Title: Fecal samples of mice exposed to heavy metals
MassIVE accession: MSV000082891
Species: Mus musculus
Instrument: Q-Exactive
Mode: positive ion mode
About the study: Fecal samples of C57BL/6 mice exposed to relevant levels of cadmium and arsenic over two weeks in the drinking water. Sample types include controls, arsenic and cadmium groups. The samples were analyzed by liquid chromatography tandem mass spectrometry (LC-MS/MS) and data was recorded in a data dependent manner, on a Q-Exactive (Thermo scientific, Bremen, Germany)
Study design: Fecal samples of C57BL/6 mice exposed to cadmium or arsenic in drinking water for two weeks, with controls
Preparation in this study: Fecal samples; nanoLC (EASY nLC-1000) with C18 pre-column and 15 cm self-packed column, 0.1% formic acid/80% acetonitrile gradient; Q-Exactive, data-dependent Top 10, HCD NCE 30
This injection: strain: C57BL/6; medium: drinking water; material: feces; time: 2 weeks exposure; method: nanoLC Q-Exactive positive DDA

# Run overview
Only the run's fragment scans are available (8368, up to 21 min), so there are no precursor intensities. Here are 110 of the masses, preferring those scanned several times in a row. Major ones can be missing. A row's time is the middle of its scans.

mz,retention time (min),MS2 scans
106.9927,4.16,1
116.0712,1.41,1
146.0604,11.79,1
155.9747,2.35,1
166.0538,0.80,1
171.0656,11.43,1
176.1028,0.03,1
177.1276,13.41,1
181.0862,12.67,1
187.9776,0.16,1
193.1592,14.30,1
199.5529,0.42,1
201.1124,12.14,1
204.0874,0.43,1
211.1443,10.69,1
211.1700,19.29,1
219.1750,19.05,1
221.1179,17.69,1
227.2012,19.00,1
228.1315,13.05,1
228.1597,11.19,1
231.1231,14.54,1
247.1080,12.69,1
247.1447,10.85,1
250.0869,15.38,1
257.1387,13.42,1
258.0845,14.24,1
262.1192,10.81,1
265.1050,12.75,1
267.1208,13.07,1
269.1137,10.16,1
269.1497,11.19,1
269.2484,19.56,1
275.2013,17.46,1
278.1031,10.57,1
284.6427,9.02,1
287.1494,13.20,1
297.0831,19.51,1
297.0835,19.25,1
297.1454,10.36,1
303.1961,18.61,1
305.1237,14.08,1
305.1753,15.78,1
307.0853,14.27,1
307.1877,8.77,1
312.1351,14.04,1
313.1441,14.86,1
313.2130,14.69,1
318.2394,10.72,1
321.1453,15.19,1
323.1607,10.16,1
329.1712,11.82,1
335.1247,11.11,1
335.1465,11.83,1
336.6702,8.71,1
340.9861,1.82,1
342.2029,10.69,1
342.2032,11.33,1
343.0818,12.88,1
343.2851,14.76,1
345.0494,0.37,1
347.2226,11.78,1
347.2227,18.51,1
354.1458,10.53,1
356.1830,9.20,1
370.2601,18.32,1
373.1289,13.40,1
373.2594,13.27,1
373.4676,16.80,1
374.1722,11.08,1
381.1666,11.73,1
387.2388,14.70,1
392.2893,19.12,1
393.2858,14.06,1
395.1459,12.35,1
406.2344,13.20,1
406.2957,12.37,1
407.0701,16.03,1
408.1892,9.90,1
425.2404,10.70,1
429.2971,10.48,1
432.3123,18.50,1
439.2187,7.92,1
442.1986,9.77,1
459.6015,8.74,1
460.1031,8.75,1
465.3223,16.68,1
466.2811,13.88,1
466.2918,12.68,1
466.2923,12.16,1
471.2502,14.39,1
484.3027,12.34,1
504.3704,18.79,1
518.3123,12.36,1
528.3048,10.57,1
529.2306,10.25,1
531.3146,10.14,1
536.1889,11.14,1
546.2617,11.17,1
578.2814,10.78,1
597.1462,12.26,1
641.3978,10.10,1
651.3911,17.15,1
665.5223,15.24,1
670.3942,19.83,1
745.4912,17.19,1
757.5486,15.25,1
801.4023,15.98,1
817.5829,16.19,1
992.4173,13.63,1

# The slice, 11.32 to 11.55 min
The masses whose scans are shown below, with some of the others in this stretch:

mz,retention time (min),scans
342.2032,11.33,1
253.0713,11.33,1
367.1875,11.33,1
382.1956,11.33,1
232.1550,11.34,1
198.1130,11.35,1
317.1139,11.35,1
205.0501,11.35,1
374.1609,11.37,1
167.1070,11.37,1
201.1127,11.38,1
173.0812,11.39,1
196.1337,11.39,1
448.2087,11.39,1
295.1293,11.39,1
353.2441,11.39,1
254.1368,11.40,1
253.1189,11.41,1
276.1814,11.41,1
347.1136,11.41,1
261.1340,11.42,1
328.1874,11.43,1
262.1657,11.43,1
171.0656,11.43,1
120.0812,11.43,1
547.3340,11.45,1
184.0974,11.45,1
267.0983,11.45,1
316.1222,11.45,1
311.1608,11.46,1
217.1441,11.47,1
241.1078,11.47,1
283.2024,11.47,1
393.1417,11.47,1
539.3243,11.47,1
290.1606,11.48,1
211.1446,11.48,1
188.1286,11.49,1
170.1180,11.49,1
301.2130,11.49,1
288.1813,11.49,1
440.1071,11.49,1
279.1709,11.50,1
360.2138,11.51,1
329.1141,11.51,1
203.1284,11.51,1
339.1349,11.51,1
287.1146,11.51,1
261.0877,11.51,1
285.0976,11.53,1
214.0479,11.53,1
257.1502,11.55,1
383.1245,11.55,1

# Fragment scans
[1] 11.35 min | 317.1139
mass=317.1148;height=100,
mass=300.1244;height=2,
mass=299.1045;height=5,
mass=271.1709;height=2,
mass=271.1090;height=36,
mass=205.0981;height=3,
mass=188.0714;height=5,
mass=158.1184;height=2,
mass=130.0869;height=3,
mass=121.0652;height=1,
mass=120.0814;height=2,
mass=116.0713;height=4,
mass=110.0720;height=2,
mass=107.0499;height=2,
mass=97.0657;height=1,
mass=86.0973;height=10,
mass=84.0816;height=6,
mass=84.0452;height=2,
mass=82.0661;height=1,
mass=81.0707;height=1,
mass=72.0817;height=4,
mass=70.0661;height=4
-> C16H17N2O5+; most likely C16H16N2O5 as [M+H]+. No structure assigned. Confidence 0.82.
Peak assignments:
  70.0661 C4H8N+
  72.0817 C4H10N+
  84.0452 C4H6NO+
  84.0816 C5H10N+
  107.0499 C7H7O+
  116.0713 C5H10NO2+
  120.0814 C8H10N+
  130.0869 C6H12NO2+
  188.0714 C11H10NO2+
  205.0981 C11H13N2O2+
  271.1090 C15H15N2O3+ loss of CH2O2
  299.1045 C16H15N2O4+ loss of H2O
  317.1148 precursor

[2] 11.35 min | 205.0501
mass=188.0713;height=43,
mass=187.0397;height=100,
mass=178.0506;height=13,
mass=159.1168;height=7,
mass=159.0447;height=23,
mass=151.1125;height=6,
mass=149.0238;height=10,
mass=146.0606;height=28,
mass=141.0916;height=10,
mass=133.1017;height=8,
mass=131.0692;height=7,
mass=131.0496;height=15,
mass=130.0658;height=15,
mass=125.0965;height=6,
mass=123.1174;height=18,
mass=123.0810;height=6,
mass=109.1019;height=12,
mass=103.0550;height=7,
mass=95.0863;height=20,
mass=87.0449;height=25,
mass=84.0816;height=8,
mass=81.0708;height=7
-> C11H9O4+; most likely C11H8O4 as [M+H]+. No structure assigned.

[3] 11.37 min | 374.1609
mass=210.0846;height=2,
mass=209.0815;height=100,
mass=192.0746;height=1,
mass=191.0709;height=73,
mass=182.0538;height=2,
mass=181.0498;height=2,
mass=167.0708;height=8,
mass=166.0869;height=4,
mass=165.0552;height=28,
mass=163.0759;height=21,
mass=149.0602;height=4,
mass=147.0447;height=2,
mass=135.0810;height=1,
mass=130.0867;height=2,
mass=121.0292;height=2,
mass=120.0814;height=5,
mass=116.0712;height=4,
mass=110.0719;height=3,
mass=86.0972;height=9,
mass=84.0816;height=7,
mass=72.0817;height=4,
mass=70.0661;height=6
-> Best ion formula, uncertain: C20H24NO6+. Confidence 0.90.
Peak assignments:
  70.0661 C4H8N+
  84.0816 C5H10N+
  86.0972 C5H12N+
  116.0712 C5H10NO2+
  120.0814 C8H10N+
  149.0602 C9H9O2+
  163.0759 C10H11O2+
  165.0552 C9H9O3+
  167.0708 C9H11O3+
  191.0709 C11H11O3+
  209.0815 C11H13O4+

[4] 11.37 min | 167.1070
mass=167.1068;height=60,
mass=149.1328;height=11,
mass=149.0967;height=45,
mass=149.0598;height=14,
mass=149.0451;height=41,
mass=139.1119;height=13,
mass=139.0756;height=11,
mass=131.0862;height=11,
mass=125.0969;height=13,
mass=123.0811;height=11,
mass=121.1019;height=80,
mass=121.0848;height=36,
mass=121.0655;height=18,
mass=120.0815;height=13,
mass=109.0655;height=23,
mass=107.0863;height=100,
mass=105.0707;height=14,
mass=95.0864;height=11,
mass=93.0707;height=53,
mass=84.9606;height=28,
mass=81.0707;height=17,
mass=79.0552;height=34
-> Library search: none. Formula: undetermined. Neutral losses: H2O to 149.0967, CH2O2 to 121.1019, C2H6O to 121.0655, C2H4O2 to 107.0863. Fragments with one fitting formula: 125.0969 C8H13O+, 123.0811 C8H11O+, 121.1019 C9H13+, 121.0655 C8H9O+, 120.0815 C8H10N+, 109.0655 C7H9O+, 107.0863 C8H11+, 105.0707 C8H9+, 95.0864 C7H11+, 93.0707 C7H9+, 81.0707 C6H9+, 79.0552 C6H7+.

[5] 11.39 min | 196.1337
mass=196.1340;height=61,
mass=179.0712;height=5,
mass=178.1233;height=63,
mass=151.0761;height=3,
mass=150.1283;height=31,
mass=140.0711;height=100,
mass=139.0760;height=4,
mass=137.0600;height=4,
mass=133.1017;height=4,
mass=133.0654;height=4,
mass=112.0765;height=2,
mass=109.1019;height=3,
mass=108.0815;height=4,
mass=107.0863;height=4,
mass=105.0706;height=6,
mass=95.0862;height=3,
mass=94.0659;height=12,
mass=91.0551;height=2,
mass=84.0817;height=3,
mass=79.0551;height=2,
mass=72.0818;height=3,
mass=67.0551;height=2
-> Composition C11H18NO2+; not identified further. Confidence 1.00.
Peak assignments:
  94.0659 C6H8N+
  105.0706 C8H9+ loss of C3H9NO2
  107.0863 C8H11+ loss of C3H7NO2
  108.0815 C7H10N+ loss of C4H8O2
  133.1017 C10H13+ loss of CH5NO2
  140.0711 C7H10NO2+ loss of C4H8
  150.1283 C10H16N+ loss of CH2O2
  178.1233 C11H16NO+ loss of H2O
  196.1340 precursor

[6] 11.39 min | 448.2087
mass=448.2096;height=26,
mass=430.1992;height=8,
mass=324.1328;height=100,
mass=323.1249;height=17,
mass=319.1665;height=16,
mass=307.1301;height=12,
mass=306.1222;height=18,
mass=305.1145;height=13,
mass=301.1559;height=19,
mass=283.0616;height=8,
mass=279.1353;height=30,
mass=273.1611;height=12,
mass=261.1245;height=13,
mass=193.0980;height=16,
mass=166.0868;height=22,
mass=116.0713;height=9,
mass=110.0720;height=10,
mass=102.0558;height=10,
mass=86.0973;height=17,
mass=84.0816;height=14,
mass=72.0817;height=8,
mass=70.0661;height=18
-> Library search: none. Ranked ion formulas (unconfirmed): C22H30N3O7+, score 0.84. If right, neutral C22H29N3O7, [M+H]+. If C22H30N3O7+: fragments: 430.1992 C22H28N3O6+, 323.1249 C15H19N2O6+, 319.1665 C17H23N2O4+, 307.1301 C15H19N2O5+, 305.1145 C15H17N2O5+, 301.1559 C17H21N2O3+, 279.1353 C14H19N2O4+, 273.1611 C16H21N2O2+, 261.1245 C14H17N2O3+, 193.0980 C10H13N2O2+, 166.0868 C9H12NO2+, 116.0713 C5H10NO2+, 110.0720 C5H8N3+, 102.0558 C4H8NO2+, 86.0973 C5H12N+, 84.0816 C5H10N+, 72.0817 C4H10N+, 70.0661 C4H8N+. Neutral losses: C5H7NO3 to 319.1665.

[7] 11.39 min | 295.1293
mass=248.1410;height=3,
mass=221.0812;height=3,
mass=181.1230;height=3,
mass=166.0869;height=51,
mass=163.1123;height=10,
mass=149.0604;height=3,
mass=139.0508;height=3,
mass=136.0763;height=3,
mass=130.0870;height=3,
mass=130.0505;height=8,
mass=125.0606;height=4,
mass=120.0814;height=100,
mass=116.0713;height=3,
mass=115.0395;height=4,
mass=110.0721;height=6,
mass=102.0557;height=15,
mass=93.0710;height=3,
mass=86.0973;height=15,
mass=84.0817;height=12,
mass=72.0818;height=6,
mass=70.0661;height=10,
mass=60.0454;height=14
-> C14H19N2O5+; most likely C14H18N2O5 as [M+H]+. No structure assigned. Confidence 0.98.
Peak assignments:
  60.0454 C2H6NO+
  70.0661 C4H8N+
  72.0818 C4H10N+
  84.0817 C5H10N+
  86.0973 C5H12N+
  102.0557 C4H8NO2+
  120.0814 C8H10N+
  130.0505 C5H8NO3+
  163.1123 C11H15O+
  166.0869 C9H12NO2+
Candidates for C14H18N2O5 [M+H]+, with the chance of each:
  CC(=O)NC(CO)C(=O)NC(Cc1ccccc1)C(=O)O (0.44)
  Glutamylphenylalanine, NC(CCC(=O)NC(Cc1ccccc1)C(=O)O)C(=O)O (0.04)
  other (0.52)

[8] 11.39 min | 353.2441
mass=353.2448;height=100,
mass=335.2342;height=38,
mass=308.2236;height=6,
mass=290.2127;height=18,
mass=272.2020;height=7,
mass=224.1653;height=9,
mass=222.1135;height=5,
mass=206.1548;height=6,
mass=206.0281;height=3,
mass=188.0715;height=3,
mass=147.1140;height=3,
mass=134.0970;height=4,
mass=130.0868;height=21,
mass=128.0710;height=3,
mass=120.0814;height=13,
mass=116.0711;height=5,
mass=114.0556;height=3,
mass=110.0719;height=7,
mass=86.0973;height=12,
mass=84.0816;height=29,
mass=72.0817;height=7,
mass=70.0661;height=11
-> C19H33N2O4+ fits the precursor's mass; [M+H]+ of C19H32N2O4. Structure not assigned.
Peak assignments:
  70.0661 C4H8N+
  72.0817 C4H10N+
  84.0816 C5H10N+
  86.0973 C5H12N+
  114.0556 C5H8NO2+
  116.0711 C5H10NO2+
  120.0814 C8H10N+
  128.0710 C6H10NO2+
  130.0868 C6H12NO2+
  134.0970 C9H12N+
  147.1140 C6H15N2O2+
  188.0715 C11H10NO2+
  206.1548 C13H20NO+
  222.1135 C12H16NO3+
  224.1653 C13H22NO2+
  272.2020 C18H26NO+
  290.2127 C18H28NO2+ loss of CH5NO2
  308.2236 C18H30NO3+ loss of CH3NO
  335.2342 C19H31N2O3+ loss of H2O
  353.2448 precursor

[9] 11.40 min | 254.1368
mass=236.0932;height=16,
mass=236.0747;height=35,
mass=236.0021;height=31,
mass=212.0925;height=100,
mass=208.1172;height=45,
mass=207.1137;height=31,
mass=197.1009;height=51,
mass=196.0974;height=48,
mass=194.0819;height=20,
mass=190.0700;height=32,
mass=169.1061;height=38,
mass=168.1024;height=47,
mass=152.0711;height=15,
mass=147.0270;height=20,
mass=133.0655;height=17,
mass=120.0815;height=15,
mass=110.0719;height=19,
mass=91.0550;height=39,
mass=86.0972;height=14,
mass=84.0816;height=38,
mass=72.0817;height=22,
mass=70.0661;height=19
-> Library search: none. Formula: undetermined. Fragments with one fitting formula: 110.0719 C5H8N3+, 86.0972 C5H12N+, 84.0816 C5H10N+, 72.0817 C4H10N+, 70.0661 C4H8N+. Possible markers: 110.0719 (histidine immonium), 84.0816 (lysine or pipecolate immonium), 70.0661 (proline immonium).

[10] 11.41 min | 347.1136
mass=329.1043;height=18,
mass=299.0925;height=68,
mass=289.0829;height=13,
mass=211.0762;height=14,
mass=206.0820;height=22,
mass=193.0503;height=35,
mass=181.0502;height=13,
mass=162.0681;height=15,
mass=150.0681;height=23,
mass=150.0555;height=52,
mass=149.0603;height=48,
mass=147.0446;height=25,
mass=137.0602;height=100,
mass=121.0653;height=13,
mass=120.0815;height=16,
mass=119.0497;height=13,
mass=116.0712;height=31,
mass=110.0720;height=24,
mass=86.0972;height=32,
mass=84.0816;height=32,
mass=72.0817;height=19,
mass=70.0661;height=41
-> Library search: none. Formula: undetermined. Neutral losses: H2O to 329.1043. Fragments with one fitting formula: 121.0653 C8H9O+, 120.0815 C8H10N+, 116.0712 C5H10NO2+, 110.0720 C5H8N3+, 86.0972 C5H12N+, 84.0816 C5H10N+, 72.0817 C4H10N+, 70.0661 C4H8N+. Possible markers: 120.0815 (phenylalanine immonium), 110.0720 (histidine immonium), 86.0972 (leucine or isoleucine immonium).

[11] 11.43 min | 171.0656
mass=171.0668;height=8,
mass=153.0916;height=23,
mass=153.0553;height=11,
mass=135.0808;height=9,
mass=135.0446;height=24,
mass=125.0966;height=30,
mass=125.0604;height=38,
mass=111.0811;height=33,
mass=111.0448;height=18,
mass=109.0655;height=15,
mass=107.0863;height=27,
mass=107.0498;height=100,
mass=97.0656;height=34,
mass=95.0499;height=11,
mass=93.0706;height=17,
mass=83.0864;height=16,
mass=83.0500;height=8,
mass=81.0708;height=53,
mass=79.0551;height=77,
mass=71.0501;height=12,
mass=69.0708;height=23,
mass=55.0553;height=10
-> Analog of Hydroxyphenyllactic acid (O=C(O)C(O)Cc1ccc(O)cc1); mass difference -12.0000, -C. 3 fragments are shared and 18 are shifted. That gives C8H10O4 ([M+H]+). Treat the relationship as a lead only.
Peak assignments:
  55.0553 C4H7+
  69.0708 C5H9+
  71.0501 C4H7O+
  79.0551 C6H7+ loss of C2H4O4
  81.0708 C6H9+ loss of C2H2O4
  83.0500 C5H7O+ loss of C3H4O3
  83.0864 C6H11+ loss of C2O4
  93.0706 C7H9+ loss of CH2O4
  95.0499 C6H7O+ loss of C2H4O3
  97.0656 C6H9O+ loss of C2H2O3
  107.0498 C7H7O+ loss of CH2O2 + H2O
  109.0655 C7H9O+ loss of CH2O3
  111.0448 C6H7O2+ loss of C2H4O2
  125.0604 C7H9O2+ loss of CH2O2
  135.0446 C8H7O2+ loss of 2 H2O
  153.0553 C8H9O3+ loss of H2O
  171.0668 precursor

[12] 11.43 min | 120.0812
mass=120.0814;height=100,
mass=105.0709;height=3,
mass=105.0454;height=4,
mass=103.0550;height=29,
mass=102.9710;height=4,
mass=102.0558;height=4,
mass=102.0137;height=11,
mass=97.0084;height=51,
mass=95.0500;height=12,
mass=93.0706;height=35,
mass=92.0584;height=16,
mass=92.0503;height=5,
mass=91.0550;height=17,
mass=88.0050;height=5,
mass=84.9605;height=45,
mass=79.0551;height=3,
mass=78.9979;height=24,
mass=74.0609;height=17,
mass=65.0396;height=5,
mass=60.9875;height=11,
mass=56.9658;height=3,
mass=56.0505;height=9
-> Composition C8H10N+; not identified further. May be an in-source fragment.

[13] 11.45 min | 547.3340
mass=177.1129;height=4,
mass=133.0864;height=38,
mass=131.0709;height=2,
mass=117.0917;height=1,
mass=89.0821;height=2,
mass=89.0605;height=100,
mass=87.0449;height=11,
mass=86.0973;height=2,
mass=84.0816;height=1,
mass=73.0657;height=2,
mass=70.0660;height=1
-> [M+H]+ of C24H50O13, probably dodecaethylene glycol, OCCOCCOCCOCCOCCOCCOCCOCCOCCOCCOCCOCCO. Confidence 0.84. Likely class: Organooxygen compounds.
Peak assignments:
  87.0449 C4H7O2+
  89.0605 C4H9O2+
  133.0864 C6H13O3+
Candidates for C24H50O13 [M+H]+, with the chance of each:
  dodecaethylene glycol, OCCOCCOCCOCCOCCOCCOCCOCCOCCOCCOCCOCCO (0.84)
  other (0.16)

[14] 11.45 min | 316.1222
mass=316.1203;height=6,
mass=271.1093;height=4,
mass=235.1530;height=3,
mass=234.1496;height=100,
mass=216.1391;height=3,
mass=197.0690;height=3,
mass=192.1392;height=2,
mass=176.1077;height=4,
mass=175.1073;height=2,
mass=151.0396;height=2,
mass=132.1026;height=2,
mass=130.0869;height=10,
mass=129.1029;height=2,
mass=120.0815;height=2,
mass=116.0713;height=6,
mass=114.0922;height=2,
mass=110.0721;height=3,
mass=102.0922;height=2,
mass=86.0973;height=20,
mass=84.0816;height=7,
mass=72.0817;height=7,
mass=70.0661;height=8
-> Best ion formula, uncertain: C14H22NO5S+. Confidence 0.58.
Peak assignments:
  70.0661 C4H8N+
  72.0817 C4H10N+
  84.0816 C5H10N+
  86.0973 C5H12N+
  116.0713 C5H10NO2+
  130.0869 C6H12NO2+
  176.1077 C11H14NO+
  234.1496 C14H20NO2+ loss of H2O3S
  316.1203 precursor

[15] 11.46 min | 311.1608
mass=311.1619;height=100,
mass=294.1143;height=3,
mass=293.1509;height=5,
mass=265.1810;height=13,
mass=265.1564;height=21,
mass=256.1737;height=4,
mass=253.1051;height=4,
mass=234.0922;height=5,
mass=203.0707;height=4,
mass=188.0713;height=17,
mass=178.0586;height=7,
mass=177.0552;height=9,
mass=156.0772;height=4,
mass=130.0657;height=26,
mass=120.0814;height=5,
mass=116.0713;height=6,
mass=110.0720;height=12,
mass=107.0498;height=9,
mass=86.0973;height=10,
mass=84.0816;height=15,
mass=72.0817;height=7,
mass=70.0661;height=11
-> Best ion formula, uncertain: C15H23N2O5+. Confidence 0.62.
Peak assignments:
  70.0661 C4H8N+
  72.0817 C4H10N+
  84.0816 C5H10N+
  86.0973 C5H12N+
  107.0498 C7H7O+
  116.0713 C5H10NO2+
  120.0814 C8H10N+
  130.0657 C9H8N+
  177.0552 C10H9O3+
  203.0707 C12H11O3+
  265.1564 C14H21N2O3+ loss of CH2O2
  293.1509 C15H21N2O4+ loss of H2O
  311.1619 precursor

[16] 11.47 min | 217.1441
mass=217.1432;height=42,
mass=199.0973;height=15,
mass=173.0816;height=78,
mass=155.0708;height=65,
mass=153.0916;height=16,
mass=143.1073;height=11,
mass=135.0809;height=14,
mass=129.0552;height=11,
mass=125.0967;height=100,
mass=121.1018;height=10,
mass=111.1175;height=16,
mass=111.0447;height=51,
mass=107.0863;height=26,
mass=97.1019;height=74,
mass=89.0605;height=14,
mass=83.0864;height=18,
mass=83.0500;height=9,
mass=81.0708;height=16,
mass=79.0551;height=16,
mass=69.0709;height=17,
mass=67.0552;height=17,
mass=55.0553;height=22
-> [M+H]+ of C11H20O4; a weak lead is 10-Methoxy-10-oxodecanoic acid, COC(=O)CCCCCCCCC(=O)O or something close to it. Confidence 0.52.
Peak assignments:
  55.0553 C4H7+
  67.0552 C5H7+
  69.0709 C5H9+
  79.0551 C6H7+
  81.0708 C6H9+
  83.0500 C5H7O+
  83.0864 C6H11+
  89.0605 C4H9O2+
  97.1019 C7H13+
  107.0863 C8H11+
  111.0447 C6H7O2+
  111.1175 C8H15+
  121.1018 C9H13+
  125.0967 C8H13O+ loss of C3H8O3
  129.0552 C6H9O3+ loss of C5H12O
  135.0809 C9H11O+
  143.1073 C8H15O2+ loss of C3H6O2
  153.0916 C9H13O2+
  155.0708 C8H11O3+
  173.0816 C8H13O4+ loss of C3H8
  217.1432 precursor

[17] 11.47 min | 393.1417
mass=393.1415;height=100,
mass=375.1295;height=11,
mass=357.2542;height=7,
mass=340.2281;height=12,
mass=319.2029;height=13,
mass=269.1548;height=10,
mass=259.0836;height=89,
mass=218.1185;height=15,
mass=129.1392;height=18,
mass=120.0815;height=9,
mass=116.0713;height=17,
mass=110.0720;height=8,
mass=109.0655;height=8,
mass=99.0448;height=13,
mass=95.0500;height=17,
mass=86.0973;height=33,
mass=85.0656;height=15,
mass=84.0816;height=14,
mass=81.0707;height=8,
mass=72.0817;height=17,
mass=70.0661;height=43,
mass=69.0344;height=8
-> [M+H]+ of C17H20N4O7; a weak lead is COc1cc2c(cc1C)nc1c(=O)[nH]c(=O)nc-1n2CC(O)C(O)C(O)CO or something close to it. Confidence 0.50. Likely class: Pteridines and derivatives.
Peak assignments:
  69.0344 C4H5O+
  70.0661 C4H8N+
  72.0817 C4H10N+
  81.0707 C6H9+
  84.0816 C5H10N+
  85.0656 C5H9O+
  86.0973 C5H12N+
  95.0500 C6H7O+
  99.0448 C5H7O2+
  109.0655 C7H9O+
  110.0720 C5H8N3+
  116.0713 C5H10NO2+
  120.0815 C8H10N+
  218.1185 C13H16NO2+
  269.1548 C16H19N3O+•
  393.1415 precursor

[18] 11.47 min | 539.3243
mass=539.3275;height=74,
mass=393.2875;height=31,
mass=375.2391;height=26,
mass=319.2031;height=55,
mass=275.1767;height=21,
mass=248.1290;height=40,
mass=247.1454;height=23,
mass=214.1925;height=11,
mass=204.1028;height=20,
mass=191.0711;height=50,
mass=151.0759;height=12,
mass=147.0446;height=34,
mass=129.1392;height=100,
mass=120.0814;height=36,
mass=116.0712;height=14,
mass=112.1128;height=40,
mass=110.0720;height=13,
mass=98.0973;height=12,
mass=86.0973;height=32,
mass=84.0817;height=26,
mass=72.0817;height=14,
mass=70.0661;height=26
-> C30H43N4O5+; most likely C30H42N4O5 as [M+H]+. No structure assigned. Confidence 0.80.
Peak assignments:
  70.0661 C4H8N+
  72.0817 C4H10N+
  84.0817 C5H10N+
  86.0973 C5H12N+
  98.0973 C6H12N+
  110.0720 C5H8N3+
  112.1128 C7H14N+
  116.0712 C5H10NO2+
  120.0814 C8H10N+
  129.1392 C7H17N2+
  147.0446 C9H7O2+
  151.0759 C9H11O2+
  191.0711 C11H11O3+
  204.1028 C12H14NO2+
  214.1925 C11H24N3O+
  247.1454 C14H19N2O2+
  248.1290 C14H18NO3+
  275.1767 C16H23N2O2+
  319.2031 C18H27N2O3+
  393.2875 C21H37N4O3+
  539.3275 precursor
Candidates for C30H42N4O5 [M+H]+, with the chance of each:
  COc1ccc(C=CC(=O)N2CCCCNCCCNC(c3ccc(O)cc3)CC(=O)NCCC2)cc1OC (in silico) (0.11)
  other (0.89)

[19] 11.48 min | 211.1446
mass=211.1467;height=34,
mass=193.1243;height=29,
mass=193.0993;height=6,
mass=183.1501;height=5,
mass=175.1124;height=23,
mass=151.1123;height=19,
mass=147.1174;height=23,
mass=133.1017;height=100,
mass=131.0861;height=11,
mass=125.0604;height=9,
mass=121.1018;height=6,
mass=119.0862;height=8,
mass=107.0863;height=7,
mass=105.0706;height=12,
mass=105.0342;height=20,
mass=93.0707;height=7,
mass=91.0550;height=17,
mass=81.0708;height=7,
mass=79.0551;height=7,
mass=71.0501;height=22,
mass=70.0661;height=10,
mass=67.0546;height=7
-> Composition C11H19N2O2+; not identified further. Another ion of the same compound would help confirm this. Confidence 0.93.
Peak assignments:
  67.0546 C5H7+
  70.0661 C4H8N+
  71.0501 C4H7O+
  79.0551 C6H7+
  81.0708 C6H9+
  91.0550 C7H7+
  93.0707 C7H9+
  105.0342 C7H5O+
  105.0706 C8H9+
  107.0863 C8H11+
  119.0862 C9H11+ loss of C2H8N2O2
  121.1018 C9H13+ loss of C2H6N2O2
  125.0604 C7H9O2+ loss of C4H10N2
  131.0861 C10H11+
  133.1017 C10H13+ loss of CH6N2O2
  151.1123 C10H15O+ loss of CH4N2O
  183.1501 C10H19N2O+ loss of CO
  211.1467 precursor

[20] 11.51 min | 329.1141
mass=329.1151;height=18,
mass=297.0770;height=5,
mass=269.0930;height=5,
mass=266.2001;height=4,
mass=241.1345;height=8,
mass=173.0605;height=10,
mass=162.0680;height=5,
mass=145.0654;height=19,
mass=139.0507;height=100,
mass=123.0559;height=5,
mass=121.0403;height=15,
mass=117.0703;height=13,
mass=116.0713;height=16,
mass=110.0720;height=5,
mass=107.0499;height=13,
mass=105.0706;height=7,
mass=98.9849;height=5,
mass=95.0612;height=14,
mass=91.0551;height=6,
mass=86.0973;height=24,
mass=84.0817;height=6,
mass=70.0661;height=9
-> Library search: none. Ranked ion formulas (unconfirmed): C17H17N2O5+, score 0.80. If right, neutral C17H16N2O5, [M+H]+. If C17H17N2O5+: fragment formulas: 269.0930 C15H13N2O3+, 241.1345 C15H17N2O+, 173.0605 C11H9O2+, 145.0654 C10H9O+, 139.0507 C6H7N2O2+, 123.0559 C6H7N2O+, 121.0403 C6H5N2O+, 117.0703 C9H9+, 116.0713 C5H10NO2+, 107.0499 C7H7O+, 105.0706 C8H9+, 95.0612 C5H7N2+, 91.0551 C7H7+, 84.0817 C5H10N+, 70.0661 C4H8N+.

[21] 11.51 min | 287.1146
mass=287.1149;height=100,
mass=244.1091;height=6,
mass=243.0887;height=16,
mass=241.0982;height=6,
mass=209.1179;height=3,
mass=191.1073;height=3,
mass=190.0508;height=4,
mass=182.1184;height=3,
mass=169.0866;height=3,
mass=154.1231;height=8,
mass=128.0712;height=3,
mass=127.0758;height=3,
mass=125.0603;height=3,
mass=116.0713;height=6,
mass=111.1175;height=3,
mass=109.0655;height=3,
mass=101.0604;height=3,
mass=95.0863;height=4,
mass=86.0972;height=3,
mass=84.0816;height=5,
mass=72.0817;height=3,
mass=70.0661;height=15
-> [M+H]+ of C14H14N4O3; a weak lead is 10-(2-hydroxyethyl)-7,8-dimethylbenzo[g]pteridine-2,4-dione, Cc1cc2nc3c(=O)[nH]c(=O)nc-3n(CCO)c2cc1C or something close to it. Confidence 0.52.
Peak assignments:
  70.0661 C4H8N+
  72.0817 C4H10N+
  84.0816 C5H10N+
  95.0863 C7H11+
  101.0604 C5H9O2+
  109.0655 C7H9O+
  116.0713 C5H10NO2+
  125.0603 C7H9O2+
  127.0758 C7H11O2+
  128.0712 C6H10NO2+
  190.0508 C10H8NO3+ loss of C4H7N3
  191.1073 C12H15O2+ loss of C2N4O
  243.0887 C12H11N4O2+ loss of C2H4O
  244.1091 C13H14N3O2+ loss of HNCO
  287.1149 precursor
Candidates for C14H14N4O3 [M+H]+, with the chance of each:
  10-(2-hydroxyethyl)-7,8-dimethylbenzo[g]pteridine-2,4-dione, Cc1cc2nc3c(=O)[nH]c(=O)nc-3n(CCO)c2cc1C (0.37)
  other (0.63)

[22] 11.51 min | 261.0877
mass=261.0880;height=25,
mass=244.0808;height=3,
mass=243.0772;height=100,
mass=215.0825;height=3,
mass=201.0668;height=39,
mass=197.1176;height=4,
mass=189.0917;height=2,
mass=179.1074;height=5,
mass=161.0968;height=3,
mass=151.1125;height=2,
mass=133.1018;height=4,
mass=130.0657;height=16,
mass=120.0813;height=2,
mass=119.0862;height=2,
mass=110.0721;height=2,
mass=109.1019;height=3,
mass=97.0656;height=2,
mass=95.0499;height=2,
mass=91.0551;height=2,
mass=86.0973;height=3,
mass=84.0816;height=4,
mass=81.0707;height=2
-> C13H13N2O4+; most likely C13H12N2O4 as [M+H]+. No structure assigned. Confidence 0.84.
Peak assignments:
  130.0657 C9H8N+
  201.0668 C11H9N2O2+ loss of C2H4O2
  243.0772 C13H11N2O3+ loss of H2O
  261.0880 precursor

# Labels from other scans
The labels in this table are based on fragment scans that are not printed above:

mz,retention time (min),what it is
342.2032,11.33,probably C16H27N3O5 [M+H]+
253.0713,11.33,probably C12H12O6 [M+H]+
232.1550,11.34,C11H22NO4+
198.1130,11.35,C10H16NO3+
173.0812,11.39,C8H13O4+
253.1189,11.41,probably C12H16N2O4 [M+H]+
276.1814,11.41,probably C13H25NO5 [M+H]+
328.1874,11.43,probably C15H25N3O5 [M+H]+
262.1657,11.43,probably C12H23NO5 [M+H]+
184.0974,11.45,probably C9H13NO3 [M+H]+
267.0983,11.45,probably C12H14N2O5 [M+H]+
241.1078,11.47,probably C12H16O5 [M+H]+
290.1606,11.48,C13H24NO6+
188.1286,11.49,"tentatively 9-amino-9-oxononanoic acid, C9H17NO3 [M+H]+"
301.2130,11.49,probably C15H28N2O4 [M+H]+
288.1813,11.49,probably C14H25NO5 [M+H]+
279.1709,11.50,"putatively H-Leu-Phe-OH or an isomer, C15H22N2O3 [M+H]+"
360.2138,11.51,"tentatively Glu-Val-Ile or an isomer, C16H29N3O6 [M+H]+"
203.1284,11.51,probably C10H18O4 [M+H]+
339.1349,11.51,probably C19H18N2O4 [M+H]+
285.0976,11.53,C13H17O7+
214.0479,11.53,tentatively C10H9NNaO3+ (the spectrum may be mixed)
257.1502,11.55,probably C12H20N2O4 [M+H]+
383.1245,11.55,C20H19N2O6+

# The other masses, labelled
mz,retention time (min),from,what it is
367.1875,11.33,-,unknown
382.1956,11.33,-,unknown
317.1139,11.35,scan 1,probably C16H16N2O5 [M+H]+
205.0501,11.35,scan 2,probably C11H8O4 [M+H]+
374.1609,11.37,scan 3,tentatively C20H24NO6+
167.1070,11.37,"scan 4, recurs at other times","unknown (perhaps background, or a peak's tail)"
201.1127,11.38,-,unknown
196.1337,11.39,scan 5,C11H18NO2+
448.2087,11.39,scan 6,unknown
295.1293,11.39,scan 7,probably C14H18N2O5 [M+H]+
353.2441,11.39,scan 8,probably C19H32N2O4 [M+H]+
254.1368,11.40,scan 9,unknown
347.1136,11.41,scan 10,unknown
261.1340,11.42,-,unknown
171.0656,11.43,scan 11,probably C8H10O4 [M+H]+
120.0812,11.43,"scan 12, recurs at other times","probably C8H10N+ (perhaps background, or a peak's tail)"
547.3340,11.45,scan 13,"likely dodecaethylene glycol, C24H50O13 [M+H]+, usually a lab contaminant"
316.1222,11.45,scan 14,tentatively C14H22NO5S+
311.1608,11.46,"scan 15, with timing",probably [M+H-NH3]+ of the molecule that gives 328.1874 (C15H25N3O5)
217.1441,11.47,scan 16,"tentatively 10-Methoxy-10-oxodecanoic acid or an isomer, C11H20O4 [M+H]+, usually a lab contaminant"
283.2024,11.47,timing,probably [M+H-H2O]+ of the molecule that gives 301.2130 (C15H28N2O4)
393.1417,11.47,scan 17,"tentatively COc1cc2c(cc1C)nc1c(=O)[nH]c(=O)nc-1n2CC(O)C(O)C(O)CO or an isomer, C17H20N4O7 [M+H]+"
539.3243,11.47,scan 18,probably C30H42N4O5 [M+H]+
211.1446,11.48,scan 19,probably C11H19N2O2+
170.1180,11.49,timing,probably [M+H-H2O]+ of the molecule that gives 188.1286 (tentatively 9-amino-9-oxononanoic acid)
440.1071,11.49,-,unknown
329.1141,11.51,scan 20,unknown
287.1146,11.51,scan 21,"tentatively 10-(2-hydroxyethyl)-7,8-dimethylbenzo[g]pteridine-2,4-dione or an isomer, C14H14N4O3 [M+H]+"
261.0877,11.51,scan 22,probably C13H12N2O4 [M+H]+

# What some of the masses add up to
- At 11.43 min, 2 masses probably come from one molecule, C15H25N3O5: 328.1874 [M+H]+ and 311.1608 [M+H-NH3]+.
- At 11.49 min, 2 masses probably come from one molecule, tentatively 9-amino-9-oxononanoic acid (C9H17NO3): 188.1286 [M+H]+ and 170.1180 [M+H-H2O]+.
- At 11.49 min, 2 masses probably come from one molecule, C15H28N2O4: 301.2130 [M+H]+ and 283.2024 [M+H-H2O]+.